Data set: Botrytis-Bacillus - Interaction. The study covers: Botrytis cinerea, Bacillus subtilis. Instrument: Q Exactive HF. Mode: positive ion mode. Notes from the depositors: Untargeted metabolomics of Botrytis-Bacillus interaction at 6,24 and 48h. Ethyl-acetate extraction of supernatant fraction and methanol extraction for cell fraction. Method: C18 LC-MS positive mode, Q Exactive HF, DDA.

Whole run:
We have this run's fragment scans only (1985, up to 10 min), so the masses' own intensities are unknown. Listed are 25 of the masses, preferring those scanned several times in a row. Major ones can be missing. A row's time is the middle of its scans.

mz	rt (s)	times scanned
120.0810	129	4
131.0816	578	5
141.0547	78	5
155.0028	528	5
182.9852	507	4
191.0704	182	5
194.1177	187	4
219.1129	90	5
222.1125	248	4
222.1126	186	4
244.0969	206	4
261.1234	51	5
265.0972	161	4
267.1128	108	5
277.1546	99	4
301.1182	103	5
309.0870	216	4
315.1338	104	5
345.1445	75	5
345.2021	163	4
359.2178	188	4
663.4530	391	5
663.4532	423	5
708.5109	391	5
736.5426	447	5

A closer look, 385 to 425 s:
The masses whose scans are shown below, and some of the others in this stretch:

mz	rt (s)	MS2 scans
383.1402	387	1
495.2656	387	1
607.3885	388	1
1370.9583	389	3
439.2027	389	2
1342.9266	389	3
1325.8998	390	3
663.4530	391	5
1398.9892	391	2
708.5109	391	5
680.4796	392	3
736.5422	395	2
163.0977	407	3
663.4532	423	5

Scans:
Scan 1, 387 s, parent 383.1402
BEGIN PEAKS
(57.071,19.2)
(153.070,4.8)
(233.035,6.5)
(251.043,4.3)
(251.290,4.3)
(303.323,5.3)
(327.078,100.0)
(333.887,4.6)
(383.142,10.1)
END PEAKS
[M+H]+ of C22H23O4P; a weak lead is (2-tert-butylphenyl) diphenyl phosphate, CC(C)(C)c1ccccc1OP(=O)(Oc1ccccc1)Oc1ccccc1 or something close to it.
Annotated peaks:
383.142 precursor
327.078 C18H16O4P+
153.070 C12H9+
57.071 C4H9+
Possible structures for C22H23O4P [M+H]+ (probability):
(2-tert-butylphenyl) diphenyl phosphate, CC(C)(C)c1ccccc1OP(=O)(Oc1ccccc1)Oc1ccccc1 0.31
(4-tert-butylphenyl) diphenyl phosphate, CC(C)(C)c1ccc(OP(=O)(Oc2ccccc2)Oc2ccccc2)cc1 0.22
none of these 0.47

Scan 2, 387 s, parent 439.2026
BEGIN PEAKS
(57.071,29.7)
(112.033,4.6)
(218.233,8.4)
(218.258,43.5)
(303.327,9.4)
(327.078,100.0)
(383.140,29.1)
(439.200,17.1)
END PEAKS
C26H32O4P+; most likely C26H31O4P as [M+H]+. No structure assigned.
Annotated peaks:
439.200 precursor
327.078 C18H16O4P+
57.071 C4H9+
Possible structures for C26H31O4P [M+H]+ (probability):
bis(4-tert-butylphenyl) phenyl phosphate, CC(C)(C)c1ccc(OP(=O)(Oc2ccccc2)Oc2ccc(C(C)(C)C)cc2)cc1 0.16
bis(2-tert-butylphenyl) phenyl phosphate, CC(C)(C)c1ccccc1OP(=O)(Oc1ccccc1)Oc1ccccc1C(C)(C)C 0.15
(2,4-ditert-butylphenyl) diphenyl phosphate, CC(C)(C)c1ccc(OP(=O)(Oc2ccccc2)Oc2ccccc2)c(C(C)(C)C)c1 0.05
bis(3-tert-butylphenyl) phenyl phosphate, CC(C)(C)c1cccc(OP(=O)(Oc2ccccc2)Oc2cccc(C(C)(C)C)c2)c1 0.03
none of these 0.61

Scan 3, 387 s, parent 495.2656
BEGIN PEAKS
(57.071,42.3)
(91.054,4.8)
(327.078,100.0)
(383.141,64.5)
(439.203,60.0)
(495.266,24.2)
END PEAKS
C30H40O4P+; most likely C30H39O4P as [M+H]+. No structure assigned.

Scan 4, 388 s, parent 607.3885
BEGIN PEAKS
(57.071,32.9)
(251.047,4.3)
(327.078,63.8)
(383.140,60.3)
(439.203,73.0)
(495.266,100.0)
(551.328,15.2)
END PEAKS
C38H56O4P+; most likely C38H55O4P as [M+H]+. No structure assigned. Likely class: Organic phosphoric acids and derivatives.
Annotated peaks:
551.328 C34H48O4P+
495.266 C30H40O4P+
439.203 C26H32O4P+
383.140 C22H24O4P+
327.078 C18H16O4P+
251.047 C12H12O4P+
57.071 C4H9+
Possible structures for C38H55O4P [M+H]+ (probability):
CC(C)(C)c1ccc(OP(=O)(Oc2ccc(C(C)(C)C)cc2C(C)(C)C)Oc2ccc(C(C)(C)C)cc2C(C)(C)C)cc1 (in silico) 0.15
(2-tert-butylphenyl) bis(2,4-ditert-butylphenyl) phosphate, CC(C)(C)c1ccc(OP(=O)(Oc2ccccc2C(C)(C)C)Oc2ccc(C(C)(C)C)cc2C(C)(C)C)c(C(C)(C)C)c1 0.14
none of these 0.71

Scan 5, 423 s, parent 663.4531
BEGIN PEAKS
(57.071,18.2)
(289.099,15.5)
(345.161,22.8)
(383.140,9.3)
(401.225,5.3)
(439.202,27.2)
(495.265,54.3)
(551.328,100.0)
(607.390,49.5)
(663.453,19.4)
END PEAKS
Level 3: C42H63O4P | [M+H]+ | Tris(2,4-di-tert-butylphenyl)phosphate or isomer | c1cc(C(C)(C)C)cc(C(C)(C)C)c1OP(=O)(Oc1ccc(C(C)(C)C)cc1C(C)(C)C)Oc1ccc(C(C)(C)C)cc1C(C)(C)C.
Annotated peaks:
663.453 precursor
607.390 C38H56O4P+
551.328 C34H48O4P+
495.265 C30H40O4P+

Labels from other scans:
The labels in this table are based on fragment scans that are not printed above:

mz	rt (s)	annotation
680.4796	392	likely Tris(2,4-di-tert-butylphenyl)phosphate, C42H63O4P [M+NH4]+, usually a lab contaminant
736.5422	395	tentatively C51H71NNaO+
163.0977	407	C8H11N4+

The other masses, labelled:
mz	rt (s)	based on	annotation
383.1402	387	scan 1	tentatively (2-tert-butylphenyl) diphenyl phosphate or an isomer, C22H23O4P [M+H]+, usually a lab contaminant
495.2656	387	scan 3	probably C30H39O4P [M+H]+
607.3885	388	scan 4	probably C38H55O4P [M+H]+
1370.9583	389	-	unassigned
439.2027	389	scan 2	probably C26H31O4P [M+H]+
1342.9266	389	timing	probably [2M+NH4]+ of the molecule that gives 680.4796 (likely Tris(2,4-di-tert-butylphenyl)phosphate), usually a lab contaminant
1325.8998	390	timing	probably [2M+H]+ of the molecule that gives 680.4796 (likely Tris(2,4-di-tert-butylphenyl)phosphate), usually a lab contaminant
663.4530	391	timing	probably [M+H]+ of the molecule that gives 680.4796 (likely Tris(2,4-di-tert-butylphenyl)phosphate), usually a lab contaminant
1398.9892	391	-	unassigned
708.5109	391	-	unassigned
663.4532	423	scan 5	tentatively Tris(2,4-di-tert-butylphenyl)phosphate or an isomer, C42H63O4P [M+H]+, usually a lab contaminant

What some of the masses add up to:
- At 392 s, 4 masses probably come from one molecule, likely Tris(2,4-di-tert-butylphenyl)phosphate (C42H63O4P), usually a lab contaminant: 680.4796 [M+NH4]+, 663.4530 [M+H]+, 1325.8998 [2M+H]+ and 1342.9266 [2M+NH4]+.